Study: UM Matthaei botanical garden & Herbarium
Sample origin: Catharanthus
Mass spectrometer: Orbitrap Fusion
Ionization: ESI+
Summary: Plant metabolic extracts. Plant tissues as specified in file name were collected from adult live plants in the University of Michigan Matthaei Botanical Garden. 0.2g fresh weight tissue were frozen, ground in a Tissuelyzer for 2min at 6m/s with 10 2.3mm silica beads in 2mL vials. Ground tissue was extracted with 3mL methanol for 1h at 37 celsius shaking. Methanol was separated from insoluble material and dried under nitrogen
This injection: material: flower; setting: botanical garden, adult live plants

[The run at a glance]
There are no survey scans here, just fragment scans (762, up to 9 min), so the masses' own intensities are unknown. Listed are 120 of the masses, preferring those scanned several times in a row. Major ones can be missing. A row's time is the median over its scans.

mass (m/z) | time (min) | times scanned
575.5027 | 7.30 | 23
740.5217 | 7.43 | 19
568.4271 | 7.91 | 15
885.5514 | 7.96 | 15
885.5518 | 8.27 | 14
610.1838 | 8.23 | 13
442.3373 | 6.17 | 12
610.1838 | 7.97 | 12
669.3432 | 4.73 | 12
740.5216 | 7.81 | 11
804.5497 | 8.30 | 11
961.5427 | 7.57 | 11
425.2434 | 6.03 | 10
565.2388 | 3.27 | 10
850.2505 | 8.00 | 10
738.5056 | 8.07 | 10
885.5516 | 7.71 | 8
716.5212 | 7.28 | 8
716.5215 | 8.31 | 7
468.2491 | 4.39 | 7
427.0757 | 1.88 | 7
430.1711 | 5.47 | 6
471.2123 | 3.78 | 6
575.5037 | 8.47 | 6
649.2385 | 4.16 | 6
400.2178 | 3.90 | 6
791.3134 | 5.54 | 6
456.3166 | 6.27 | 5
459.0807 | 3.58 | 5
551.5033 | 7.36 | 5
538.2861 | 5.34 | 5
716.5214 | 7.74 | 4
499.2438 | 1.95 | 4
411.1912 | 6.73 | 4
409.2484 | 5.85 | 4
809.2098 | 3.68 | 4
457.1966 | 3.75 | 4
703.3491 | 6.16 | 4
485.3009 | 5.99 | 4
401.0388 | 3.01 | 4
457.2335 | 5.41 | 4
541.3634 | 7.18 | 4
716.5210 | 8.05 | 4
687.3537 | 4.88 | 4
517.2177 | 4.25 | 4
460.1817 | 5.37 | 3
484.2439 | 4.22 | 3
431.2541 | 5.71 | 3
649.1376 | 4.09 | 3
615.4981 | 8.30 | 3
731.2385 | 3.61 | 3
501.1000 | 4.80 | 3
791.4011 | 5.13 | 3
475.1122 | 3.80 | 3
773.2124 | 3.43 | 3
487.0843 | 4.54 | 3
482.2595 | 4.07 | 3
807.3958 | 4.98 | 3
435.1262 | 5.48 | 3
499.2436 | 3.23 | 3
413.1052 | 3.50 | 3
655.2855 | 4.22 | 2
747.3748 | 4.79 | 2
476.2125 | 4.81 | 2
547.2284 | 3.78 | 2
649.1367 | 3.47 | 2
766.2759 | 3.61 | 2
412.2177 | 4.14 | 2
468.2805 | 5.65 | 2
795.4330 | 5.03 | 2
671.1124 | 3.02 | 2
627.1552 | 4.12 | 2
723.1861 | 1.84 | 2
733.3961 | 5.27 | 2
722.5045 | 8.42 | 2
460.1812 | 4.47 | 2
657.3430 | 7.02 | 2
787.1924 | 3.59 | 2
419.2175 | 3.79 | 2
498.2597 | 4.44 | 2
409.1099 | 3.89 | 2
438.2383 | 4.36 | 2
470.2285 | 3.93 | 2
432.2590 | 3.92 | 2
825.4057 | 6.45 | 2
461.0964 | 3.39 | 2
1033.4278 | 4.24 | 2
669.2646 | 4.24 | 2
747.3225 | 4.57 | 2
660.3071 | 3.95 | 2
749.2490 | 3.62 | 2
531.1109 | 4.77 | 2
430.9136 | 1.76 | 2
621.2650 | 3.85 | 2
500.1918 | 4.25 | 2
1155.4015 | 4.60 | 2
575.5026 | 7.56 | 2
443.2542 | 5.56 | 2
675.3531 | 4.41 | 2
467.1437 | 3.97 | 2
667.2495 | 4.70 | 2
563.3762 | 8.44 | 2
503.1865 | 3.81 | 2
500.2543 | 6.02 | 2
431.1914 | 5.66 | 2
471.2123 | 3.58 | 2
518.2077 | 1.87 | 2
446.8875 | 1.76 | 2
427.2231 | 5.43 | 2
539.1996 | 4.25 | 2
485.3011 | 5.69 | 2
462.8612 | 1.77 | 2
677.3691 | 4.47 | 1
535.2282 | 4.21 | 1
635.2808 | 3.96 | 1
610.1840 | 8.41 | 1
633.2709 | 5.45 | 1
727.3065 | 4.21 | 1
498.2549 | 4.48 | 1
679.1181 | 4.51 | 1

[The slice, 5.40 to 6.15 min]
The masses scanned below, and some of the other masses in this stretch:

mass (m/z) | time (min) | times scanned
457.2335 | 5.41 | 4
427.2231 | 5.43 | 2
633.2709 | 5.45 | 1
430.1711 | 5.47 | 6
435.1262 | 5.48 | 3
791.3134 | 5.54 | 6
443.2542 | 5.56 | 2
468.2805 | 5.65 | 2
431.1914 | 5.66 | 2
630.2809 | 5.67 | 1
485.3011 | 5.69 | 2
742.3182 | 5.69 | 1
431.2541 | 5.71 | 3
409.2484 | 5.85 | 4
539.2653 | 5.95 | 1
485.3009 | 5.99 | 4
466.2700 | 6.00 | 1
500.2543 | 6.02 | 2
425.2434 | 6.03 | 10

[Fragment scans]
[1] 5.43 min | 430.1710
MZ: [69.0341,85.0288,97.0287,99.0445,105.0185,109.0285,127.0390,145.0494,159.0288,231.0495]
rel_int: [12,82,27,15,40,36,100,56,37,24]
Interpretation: Tentatively C=CCc1ccc(OC2OC(COC(=O)CC(=O)O)C(O)C(O)C2O)c(OC)c1 or a related isomer (C19H24O10, [M+NH4]+).
Peak assignments:
69.0341 C4H5O+
85.0288 C4H5O2+
97.0287 C5H5O2+
99.0445 C5H7O2+
105.0185 C3H5O4+
109.0285 C6H5O2+
127.0390 C6H7O3+
145.0494 C6H9O4+
159.0288 C6H7O5+
231.0495 C9H11O7+
Structure candidates for C19H24O10 [M+NH4]+, most likely first:
C=CCc1ccc(OC2OC(COC(=O)CC(=O)O)C(O)C(O)C2O)c(OC)c1 (26%)
not listed (74%)

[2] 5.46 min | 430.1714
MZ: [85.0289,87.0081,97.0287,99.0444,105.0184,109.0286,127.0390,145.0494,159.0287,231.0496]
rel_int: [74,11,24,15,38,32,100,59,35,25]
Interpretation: Tentatively C=CCc1ccc(OC2OC(COC(=O)CC(=O)O)C(O)C(O)C2O)c(OC)c1 or a related isomer (C19H24O10, [M+NH4]+).
Peak assignments:
85.0289 C4H5O2+
87.0081 C3H3O3+
97.0287 C5H5O2+
99.0444 C5H7O2+
105.0184 C3H5O4+
109.0286 C6H5O2+
127.0390 C6H7O3+
145.0494 C6H9O4+
159.0287 C6H7O5+
231.0496 C9H11O7+
Structure candidates for C19H24O10 [M+NH4]+, most likely first:
C=CCc1ccc(OC2OC(COC(=O)CC(=O)O)C(O)C(O)C2O)c(OC)c1 (26%)
not listed (74%)

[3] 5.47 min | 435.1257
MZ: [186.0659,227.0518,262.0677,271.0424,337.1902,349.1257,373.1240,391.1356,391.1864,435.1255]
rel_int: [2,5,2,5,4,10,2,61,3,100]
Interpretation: Elutes with scan 1, and together they fit one molecule, C19H24O10, as [M+NH4]+ there and [M+Na]+ here. That would make the ion C19H24NaO10+.
Peak assignments:
271.0424 C9H12NaO8+
349.1257 C16H22NaO7+ (C3H2O3 lost)
391.1356 C18H24NaO8+ (CO2 lost)
435.1255 C19H24NaO10+ (precursor)
Structure candidates for C19H24O10 [M+Na]+, most likely first:
C=CCc1ccc(OC2OC(COC(=O)CC(=O)O)C(O)C(O)C2O)c(OC)c1 (45%)
not listed (55%)

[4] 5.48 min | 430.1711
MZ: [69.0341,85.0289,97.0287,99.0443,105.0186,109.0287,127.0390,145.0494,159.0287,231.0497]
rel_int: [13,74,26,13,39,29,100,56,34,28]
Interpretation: Tentatively C=CCc1ccc(OC2OC(COC(=O)CC(=O)O)C(O)C(O)C2O)c(OC)c1 or a related isomer (C19H24O10, [M+NH4]+).
Peak assignments:
69.0341 C4H5O+
85.0289 C4H5O2+
97.0287 C5H5O2+
99.0443 C5H7O2+
105.0186 C3H5O4+
109.0287 C6H5O2+
127.0390 C6H7O3+
145.0494 C6H9O4+
159.0287 C6H7O5+
231.0497 C9H11O7+
Structure candidates for C19H24O10 [M+NH4]+, most likely first:
C=CCc1ccc(OC2OC(COC(=O)CC(=O)O)C(O)C(O)C2O)c(OC)c1 (26%)
not listed (74%)

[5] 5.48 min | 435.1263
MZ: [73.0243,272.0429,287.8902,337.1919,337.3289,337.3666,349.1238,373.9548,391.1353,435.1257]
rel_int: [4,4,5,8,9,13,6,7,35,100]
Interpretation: Elutes with scan 1, and together they fit one molecule, C19H24O10, as [M+NH4]+ there and [M+Na]+ here. That would make the ion C19H24NaO10+.

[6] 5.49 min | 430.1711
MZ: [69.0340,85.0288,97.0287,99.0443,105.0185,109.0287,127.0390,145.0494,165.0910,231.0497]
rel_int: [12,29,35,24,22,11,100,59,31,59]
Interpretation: C19H28NO10+; most likely C19H24O10 as [M+NH4]+. No structure assigned.
Peak assignments:
69.0340 C4H5O+
85.0288 C4H5O2+
97.0287 C5H5O2+
99.0443 C5H7O2+
105.0185 C3H5O4+
109.0287 C6H5O2+
127.0390 C6H7O3+
145.0494 C6H9O4+
165.0910 C10H13O2+
231.0497 C9H11O7+
Structure candidates for C19H24O10 [M+NH4]+, most likely first:
C=CCc1ccc(OC2OC(COC(=O)CC(=O)O)C(O)C(O)C2O)c(OC)c1 (26%)
not listed (74%)

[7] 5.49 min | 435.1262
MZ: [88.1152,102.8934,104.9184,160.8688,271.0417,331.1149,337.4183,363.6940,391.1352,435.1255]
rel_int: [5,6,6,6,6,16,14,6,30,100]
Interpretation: Elutes with scan 1, and together they fit one molecule, C19H24O10, as [M+NH4]+ there and [M+Na]+ here. So this ion is probably C19H24NaO10+.

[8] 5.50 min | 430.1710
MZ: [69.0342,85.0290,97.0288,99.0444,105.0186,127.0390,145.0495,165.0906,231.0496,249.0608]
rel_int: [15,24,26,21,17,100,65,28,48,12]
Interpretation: C19H28NO10+; most likely C19H24O10 as [M+NH4]+. No structure assigned.
Peak assignments:
69.0342 C4H5O+
85.0290 C4H5O2+
97.0288 C5H5O2+
99.0444 C5H7O2+
105.0186 C3H5O4+
127.0390 C6H7O3+
145.0495 C6H9O4+
165.0906 C10H13O2+
231.0496 C9H11O7+
249.0608 C9H13O8+
Structure candidates for C19H24O10 [M+NH4]+, most likely first:
C=CCc1ccc(OC2OC(COC(=O)CC(=O)O)C(O)C(O)C2O)c(OC)c1 (26%)
not listed (74%)

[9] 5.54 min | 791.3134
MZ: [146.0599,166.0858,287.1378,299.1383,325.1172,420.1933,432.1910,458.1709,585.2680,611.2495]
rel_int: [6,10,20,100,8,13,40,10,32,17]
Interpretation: Neutral losses: C6H12O6 to 611.2495. Low-mass fragments fit 146.0599 C9H8NO+.

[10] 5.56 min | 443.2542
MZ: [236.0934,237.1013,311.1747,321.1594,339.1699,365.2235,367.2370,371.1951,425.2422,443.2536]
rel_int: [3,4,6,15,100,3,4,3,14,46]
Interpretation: Composition C25H35N2O5+; not identified further.
Peak assignments:
311.1747 C19H23N2O2+
339.1699 C20H23N2O3+
443.2536 C25H35N2O5+ (precursor)

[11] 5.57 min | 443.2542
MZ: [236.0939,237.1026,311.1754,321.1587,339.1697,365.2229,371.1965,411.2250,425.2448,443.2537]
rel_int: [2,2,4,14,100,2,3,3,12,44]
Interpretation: Composition C25H35N2O5+; not identified further.
Peak assignments:
311.1754 C19H23N2O2+
339.1697 C20H23N2O3+
425.2448 C25H33N2O4+ (H2O lost)
443.2537 C25H35N2O5+ (precursor)

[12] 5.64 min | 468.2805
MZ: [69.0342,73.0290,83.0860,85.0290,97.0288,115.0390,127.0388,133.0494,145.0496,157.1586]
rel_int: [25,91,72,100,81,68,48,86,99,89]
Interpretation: Tentatively CC(C)=CCCC(C)CCOC1OC(COC2OCC(O)C(O)C2O)C(O)C(O)C1O or a related isomer (C21H38O10, [M+NH4]+).
Peak assignments:
69.0342 C4H5O+
73.0290 C3H5O2+
83.0860 C6H11+
85.0290 C4H5O2+
97.0288 C5H5O2+
115.0390 C5H7O3+
127.0388 C6H7O3+
133.0494 C5H9O4+
145.0496 C6H9O4+
157.1586 C10H21O+
Structure candidates for C21H38O10 [M+NH4]+, most likely first:
CC(C)=CCCC(C)CCOC1OC(COC2OCC(O)C(O)C2O)C(O)C(O)C1O (18%)
not listed (82%)

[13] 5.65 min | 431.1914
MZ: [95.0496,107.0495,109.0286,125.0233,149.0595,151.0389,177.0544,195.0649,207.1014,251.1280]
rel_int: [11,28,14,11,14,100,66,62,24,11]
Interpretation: C20H31O10+; most likely C20H30O10 as [M+H]+. No structure assigned.
Peak assignments:
95.0496 C6H7O+
107.0495 C7H7O+
109.0286 C6H5O2+
125.0233 C6H5O3+
149.0595 C9H9O2+
151.0389 C8H7O3+
177.0544 C10H9O3+
195.0649 C10H11O4+
207.1014 C12H15O3+
251.1280 C14H19O4+
Structure candidates, most likely first:
C=CC1C(OC2OC(CO)C(O)C(O)C2O)OC=C(C(=O)OCCCC)C1CC=O as [M+H]+ (48%)
C=CC1C(OC2OC(CO)C(O)C(O)C2O)OC=C2C(=O)OC(OCCCC)CC21 as [M+H]+ (13%)
C=CC1C(OC2OC(CO)C(O)C(O)C2O)OC=C(C(=O)OCCCC)C1CC(O)O as [M+H-H2O]+ (8%)
not listed (31%)

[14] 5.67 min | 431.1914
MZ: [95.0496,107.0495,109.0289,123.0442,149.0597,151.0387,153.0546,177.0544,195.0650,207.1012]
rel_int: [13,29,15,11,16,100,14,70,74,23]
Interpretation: C20H31O10+; most likely C20H30O10 as [M+H]+. No structure assigned.
Peak assignments:
95.0496 C6H7O+
107.0495 C7H7O+
109.0289 C6H5O2+
123.0442 C7H7O2+
149.0597 C9H9O2+
151.0387 C8H7O3+
153.0546 C8H9O3+
177.0544 C10H9O3+
195.0650 C10H11O4+
207.1012 C12H15O3+
Structure candidates, most likely first:
C=CC1C(OC2OC(CO)C(O)C(O)C2O)OC=C(C(=O)OCCCC)C1CC=O as [M+H]+ (48%)
C=CC1C(OC2OC(CO)C(O)C(O)C2O)OC=C2C(=O)OC(OCCCC)CC21 as [M+H]+ (13%)
C=CC1C(OC2OC(CO)C(O)C(O)C2O)OC=C(C(=O)OCCCC)C1CC(O)O as [M+H-H2O]+ (8%)
not listed (31%)

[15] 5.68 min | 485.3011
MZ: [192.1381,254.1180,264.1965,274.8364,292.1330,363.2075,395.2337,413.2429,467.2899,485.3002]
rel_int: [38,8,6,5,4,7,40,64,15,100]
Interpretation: Best ion formula, uncertain: C28H41N2O5+.
Peak assignments:
192.1381 C12H18NO+
254.1180 C16H16NO2+
264.1965 C16H26NO2+
395.2337 C24H31N2O3+ (C4H10O2 lost)
413.2429 C24H33N2O4+ (C4H8O lost)
467.2899 C28H39N2O4+ (H2O lost)
485.3002 C28H41N2O5+ (precursor)

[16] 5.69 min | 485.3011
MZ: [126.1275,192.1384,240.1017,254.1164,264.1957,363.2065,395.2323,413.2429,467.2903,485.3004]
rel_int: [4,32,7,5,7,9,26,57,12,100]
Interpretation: Best ion formula, uncertain: C28H41N2O5+.
Peak assignments:
126.1275 C8H16N+
192.1384 C12H18NO+
240.1017 C15H14NO2+
264.1957 C16H26NO2+
395.2323 C24H31N2O3+ (C4H10O2 lost)
413.2429 C24H33N2O4+ (C4H8O lost)
467.2903 C28H39N2O4+ (H2O lost)
485.3004 C28H41N2O5+ (precursor)

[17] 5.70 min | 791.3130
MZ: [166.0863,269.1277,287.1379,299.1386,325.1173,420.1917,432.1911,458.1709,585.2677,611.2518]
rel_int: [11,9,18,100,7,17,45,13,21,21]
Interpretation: Neutral losses: C6H12O6 to 611.2518. Low-mass fragments fit 166.0863 C9H12NO2+.

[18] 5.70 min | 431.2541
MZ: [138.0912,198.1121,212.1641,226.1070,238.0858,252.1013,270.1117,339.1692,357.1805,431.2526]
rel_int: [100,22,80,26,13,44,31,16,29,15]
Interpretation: C24H35N2O5+; most likely C24H34N2O5 as [M+H]+. No structure assigned.
Peak assignments:
138.0912 C8H12NO+
198.1121 C10H16NO3+
212.1641 C12H22NO2+
226.1070 C11H16NO4+
357.1805 C20H25N2O4+ (C4H10O lost)
431.2526 C24H35N2O5+ (precursor)

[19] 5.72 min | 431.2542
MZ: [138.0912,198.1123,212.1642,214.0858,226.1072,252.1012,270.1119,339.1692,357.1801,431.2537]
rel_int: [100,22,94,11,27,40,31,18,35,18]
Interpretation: C24H35N2O5+; most likely C24H34N2O5 as [M+H]+. No structure assigned.
Peak assignments:
138.0912 C8H12NO+
198.1123 C10H16NO3+
212.1642 C12H22NO2+
214.0858 C13H12NO2+
226.1072 C11H16NO4+
270.1119 C16H16NO3+
357.1801 C20H25N2O4+ (C4H10O lost)
431.2537 C24H35N2O5+ (precursor)

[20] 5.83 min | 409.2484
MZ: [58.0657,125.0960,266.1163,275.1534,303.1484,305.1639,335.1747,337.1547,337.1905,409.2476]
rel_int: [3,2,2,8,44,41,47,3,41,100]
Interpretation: Composition C25H33N2O3+; not identified further.

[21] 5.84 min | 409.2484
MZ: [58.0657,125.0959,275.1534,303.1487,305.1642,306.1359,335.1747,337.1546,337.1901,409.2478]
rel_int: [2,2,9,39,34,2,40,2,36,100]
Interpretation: Composition C25H33N2O3+; not identified further.

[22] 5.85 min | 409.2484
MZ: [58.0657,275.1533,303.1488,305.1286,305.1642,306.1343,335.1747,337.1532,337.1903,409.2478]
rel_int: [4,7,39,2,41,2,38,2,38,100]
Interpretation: Composition C25H33N2O3+; not identified further.
Peak assignments:
58.0657 C3H8N+
305.1642 C20H21N2O+
335.1747 C21H23N2O2+ (C4H10O lost)
337.1903 C21H25N2O2+ (C4H8O lost)
409.2478 C25H33N2O3+ (precursor)

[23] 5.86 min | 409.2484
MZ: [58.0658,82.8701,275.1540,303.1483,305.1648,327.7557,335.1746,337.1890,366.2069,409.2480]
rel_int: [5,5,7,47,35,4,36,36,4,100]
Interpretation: Best ion formula, uncertain: C25H33N2O3+. This ion alone may not settle the call.

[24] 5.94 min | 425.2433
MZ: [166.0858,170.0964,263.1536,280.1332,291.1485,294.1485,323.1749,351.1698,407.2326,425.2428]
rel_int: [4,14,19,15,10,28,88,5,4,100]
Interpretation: C25H33N2O4+; most likely C25H32N2O4 as [M+H]+. No structure assigned.
Peak assignments:
166.0858 C9H12NO2+
170.0964 C12H12N+
263.1536 C18H19N2+
280.1332 C18H18NO2+
291.1485 C19H19N2O+
294.1485 C19H20NO2+
323.1749 C20H23N2O2+
351.1698 C21H23N2O3+ (C4H10O lost)
407.2326 C25H31N2O3+ (H2O lost)
425.2428 C25H33N2O4+ (precursor)

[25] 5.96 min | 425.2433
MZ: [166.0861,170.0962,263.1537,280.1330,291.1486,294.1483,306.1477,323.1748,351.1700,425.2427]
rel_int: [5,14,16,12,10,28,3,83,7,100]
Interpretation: C25H33N2O4+; most likely C25H32N2O4 as [M+H]+. No structure assigned.
Peak assignments:
166.0861 C9H12NO2+
170.0962 C12H12N+
263.1537 C18H19N2+
280.1330 C18H18NO2+
291.1486 C19H19N2O+
294.1483 C19H20NO2+
323.1748 C20H23N2O2+
351.1700 C21H23N2O3+ (C4H10O lost)
425.2427 C25H33N2O4+ (precursor)

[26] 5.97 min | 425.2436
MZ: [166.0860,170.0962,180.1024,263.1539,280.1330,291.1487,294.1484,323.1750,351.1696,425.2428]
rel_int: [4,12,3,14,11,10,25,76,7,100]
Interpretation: C25H33N2O4+; most likely C25H32N2O4 as [M+H]+. No structure assigned.
Peak assignments:
166.0860 C9H12NO2+
170.0962 C12H12N+
263.1539 C18H19N2+
280.1330 C18H18NO2+
291.1487 C19H19N2O+
294.1484 C19H20NO2+
323.1750 C20H23N2O2+
351.1696 C21H23N2O3+ (C4H10O lost)
425.2428 C25H33N2O4+ (precursor)

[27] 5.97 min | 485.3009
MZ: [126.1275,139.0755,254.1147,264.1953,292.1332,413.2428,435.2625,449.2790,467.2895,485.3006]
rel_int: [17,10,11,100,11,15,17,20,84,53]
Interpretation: C28H41N2O5+; most likely C28H40N2O5 as [M+H]+. No structure assigned.
Peak assignments:
126.1275 C8H16N+
139.0755 C8H11O2+
254.1147 C13H18O5+•
264.1953 C16H26NO2+
413.2428 C24H33N2O4+ (C4H8O lost)
449.2790 C28H37N2O3+ (2 H2O lost)
467.2895 C28H39N2O4+ (H2O lost)
485.3006 C28H41N2O5+ (precursor)

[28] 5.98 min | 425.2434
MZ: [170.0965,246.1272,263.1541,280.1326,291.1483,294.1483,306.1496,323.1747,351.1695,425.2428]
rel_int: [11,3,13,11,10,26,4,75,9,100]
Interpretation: C25H33N2O4+; most likely C25H32N2O4 as [M+H]+. No structure assigned.
Peak assignments:
170.0965 C12H12N+
246.1272 C18H16N+
263.1541 C18H19N2+
280.1326 C18H18NO2+
294.1483 C19H20NO2+
306.1496 C20H20NO2+
323.1747 C20H23N2O2+
425.2428 C25H33N2O4+ (precursor)

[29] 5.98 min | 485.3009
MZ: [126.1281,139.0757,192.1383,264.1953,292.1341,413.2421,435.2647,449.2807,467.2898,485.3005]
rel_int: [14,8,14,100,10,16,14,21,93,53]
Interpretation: Composition C28H41N2O5+; not identified further.
Peak assignments:
126.1281 C8H16N+
139.0757 C8H11O2+
192.1383 C12H18NO+
264.1953 C16H26NO2+
435.2647 C27H35N2O3+
449.2807 C28H37N2O3+ (2 H2O lost)
467.2898 C28H39N2O4+ (H2O lost)
485.3005 C28H41N2O5+ (precursor)

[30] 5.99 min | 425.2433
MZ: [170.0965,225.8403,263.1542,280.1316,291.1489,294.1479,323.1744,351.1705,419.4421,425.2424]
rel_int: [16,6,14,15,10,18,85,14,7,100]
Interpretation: C25H33N2O4+; most likely C25H32N2O4 as [M+H]+. No structure assigned.

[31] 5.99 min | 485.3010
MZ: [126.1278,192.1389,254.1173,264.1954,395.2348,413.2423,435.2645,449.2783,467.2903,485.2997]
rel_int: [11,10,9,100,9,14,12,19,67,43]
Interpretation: C28H41N2O5+; most likely C28H40N2O5 as [M+H]+. No structure assigned.
Peak assignments:
126.1278 C8H16N+
192.1389 C12H18NO+
254.1173 C16H16NO2+
264.1954 C16H26NO2+
435.2645 C27H35N2O3+
467.2903 C28H39N2O4+ (H2O lost)
485.2997 C28H41N2O5+ (precursor)

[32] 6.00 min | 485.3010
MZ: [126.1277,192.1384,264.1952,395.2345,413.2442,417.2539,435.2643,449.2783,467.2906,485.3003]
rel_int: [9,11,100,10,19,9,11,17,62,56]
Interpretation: C28H41N2O5+; most likely C28H40N2O5 as [M+H]+. No structure assigned.
Peak assignments:
126.1277 C8H16N+
192.1384 C12H18NO+
264.1952 C16H26NO2+
413.2442 C24H33N2O4+ (C4H8O lost)
417.2539 C27H33N2O2+
435.2643 C27H35N2O3+
467.2906 C28H39N2O4+ (H2O lost)
485.3003 C28H41N2O5+ (precursor)

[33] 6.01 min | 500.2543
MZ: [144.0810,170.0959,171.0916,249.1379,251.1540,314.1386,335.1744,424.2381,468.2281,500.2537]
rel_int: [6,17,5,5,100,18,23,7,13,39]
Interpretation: Composition C30H34N3O4+; not identified further.
Peak assignments:
144.0810 C10H10N+
170.0959 C12H12N+
171.0916 C11H11N2+
249.1379 C17H17N2+
251.1540 C17H19N2+
314.1386 C18H20NO4+
424.2381 C28H30N3O+ (C2H4O3 lost)
468.2281 C29H30N3O3+ (CH4O lost)
500.2537 C30H34N3O4+ (precursor)

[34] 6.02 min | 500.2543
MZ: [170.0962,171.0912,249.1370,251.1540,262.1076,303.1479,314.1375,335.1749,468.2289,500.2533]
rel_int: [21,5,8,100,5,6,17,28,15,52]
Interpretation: Composition C30H34N3O4+; not identified further.
Peak assignments:
170.0962 C12H12N+
171.0912 C11H11N2+
251.1540 C17H19N2+
262.1076 C14H16NO4+
335.1749 C21H23N2O2+
468.2289 C29H30N3O3+ (CH4O lost)
500.2533 C30H34N3O4+ (precursor)

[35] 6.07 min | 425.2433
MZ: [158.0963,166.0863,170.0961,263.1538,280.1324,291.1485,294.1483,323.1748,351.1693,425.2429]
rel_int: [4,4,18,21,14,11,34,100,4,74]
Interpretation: C25H33N2O4+; most likely C25H32N2O4 as [M+H]+. No structure assigned.
Peak assignments:
158.0963 C11H12N+
166.0863 C9H12NO2+
170.0961 C12H12N+
263.1538 C18H19N2+
291.1485 C19H19N2O+
294.1483 C19H20NO2+
323.1748 C20H23N2O2+
425.2429 C25H33N2O4+ (precursor)

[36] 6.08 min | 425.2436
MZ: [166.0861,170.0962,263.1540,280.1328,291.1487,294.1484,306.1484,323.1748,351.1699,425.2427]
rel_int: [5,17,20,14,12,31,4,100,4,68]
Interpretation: C25H33N2O4+; most likely C25H32N2O4 as [M+H]+. No structure assigned.
Peak assignments:
166.0861 C9H12NO2+
170.0962 C12H12N+
263.1540 C18H19N2+
280.1328 C18H18NO2+
291.1487 C19H19N2O+
294.1484 C19H20NO2+
323.1748 C20H23N2O2+
351.1699 C21H23N2O3+ (C4H10O lost)
425.2427 C25H33N2O4+ (precursor)

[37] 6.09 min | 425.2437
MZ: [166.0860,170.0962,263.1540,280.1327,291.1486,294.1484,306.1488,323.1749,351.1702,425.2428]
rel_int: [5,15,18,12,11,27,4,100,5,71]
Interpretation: C25H33N2O4+; most likely C25H32N2O4 as [M+H]+. No structure assigned.
Peak assignments:
166.0860 C9H12NO2+
170.0962 C12H12N+
263.1540 C18H19N2+
280.1327 C18H18NO2+
291.1486 C19H19N2O+
294.1484 C19H20NO2+
323.1749 C20H23N2O2+
351.1702 C21H23N2O3+ (C4H10O lost)
425.2428 C25H33N2O4+ (precursor)

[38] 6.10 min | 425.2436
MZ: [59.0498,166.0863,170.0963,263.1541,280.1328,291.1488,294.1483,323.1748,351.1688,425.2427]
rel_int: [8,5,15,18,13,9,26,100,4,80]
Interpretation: C25H33N2O4+; most likely C25H32N2O4 as [M+H]+. No structure assigned.
Peak assignments:
59.0498 C3H7O+
166.0863 C9H12NO2+
170.0963 C12H12N+
263.1541 C18H19N2+
280.1328 C18H18NO2+
291.1488 C19H19N2O+
294.1483 C19H20NO2+
323.1748 C20H23N2O2+
425.2427 C25H33N2O4+ (precursor)

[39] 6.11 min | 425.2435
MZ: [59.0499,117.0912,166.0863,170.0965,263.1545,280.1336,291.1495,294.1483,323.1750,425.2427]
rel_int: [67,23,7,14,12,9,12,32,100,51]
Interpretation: C25H33N2O4+; most likely C25H32N2O4 as [M+H]+. No structure assigned.
Peak assignments:
59.0499 C3H7O+
117.0912 C6H13O2+
166.0863 C9H12NO2+
170.0965 C12H12N+
263.1545 C18H19N2+
280.1336 C18H18NO2+
291.1495 C19H19N2O+
294.1483 C19H20NO2+
323.1750 C20H23N2O2+
425.2427 C25H33N2O4+ (precursor)

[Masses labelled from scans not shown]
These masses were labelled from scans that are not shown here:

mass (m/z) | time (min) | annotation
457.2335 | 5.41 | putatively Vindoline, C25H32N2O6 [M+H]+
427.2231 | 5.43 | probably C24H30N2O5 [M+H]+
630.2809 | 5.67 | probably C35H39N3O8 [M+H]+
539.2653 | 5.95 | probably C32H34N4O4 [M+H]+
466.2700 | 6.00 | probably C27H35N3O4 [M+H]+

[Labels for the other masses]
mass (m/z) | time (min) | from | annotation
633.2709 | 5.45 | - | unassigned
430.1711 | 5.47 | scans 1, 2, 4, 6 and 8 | tentatively C=CCc1ccc(OC2OC(COC(=O)CC(=O)O)C(O)C(O)C2O)c(OC)c1 or an isomer, C19H24O10 [M+NH4]+
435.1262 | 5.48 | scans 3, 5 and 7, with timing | probably [M+Na]+ of the molecule that gives 430.1711 (C19H24O10)
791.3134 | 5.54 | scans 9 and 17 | unassigned
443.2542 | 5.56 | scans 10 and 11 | C25H35N2O5+
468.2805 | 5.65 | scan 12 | tentatively CC(C)=CCCC(C)CCOC1OC(COC2OCC(O)C(O)C2O)C(O)C(O)C1O or an isomer, C21H38O10 [M+NH4]+
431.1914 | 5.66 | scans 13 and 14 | probably C20H30O10 [M+H]+
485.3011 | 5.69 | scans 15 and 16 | tentatively C28H41N2O5+
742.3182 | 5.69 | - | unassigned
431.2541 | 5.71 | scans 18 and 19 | probably C24H34N2O5 [M+H]+
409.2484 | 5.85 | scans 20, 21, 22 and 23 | probably C25H33N2O3+
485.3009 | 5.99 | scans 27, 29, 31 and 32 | probably C28H40N2O5 [M+H]+
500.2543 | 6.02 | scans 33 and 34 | C30H34N3O4+
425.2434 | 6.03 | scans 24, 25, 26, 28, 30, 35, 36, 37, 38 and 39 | probably C25H32N2O4 [M+H]+

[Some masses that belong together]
- At 5.47 min, 2 masses probably come from one molecule, tentatively C=CCc1ccc(OC2OC(COC(=O)CC(=O)O)C(O)C(O)C2O)c(OC)c1 or an isomer (C19H24O10): 430.1711 [M+NH4]+ and 435.1262 [M+Na]+.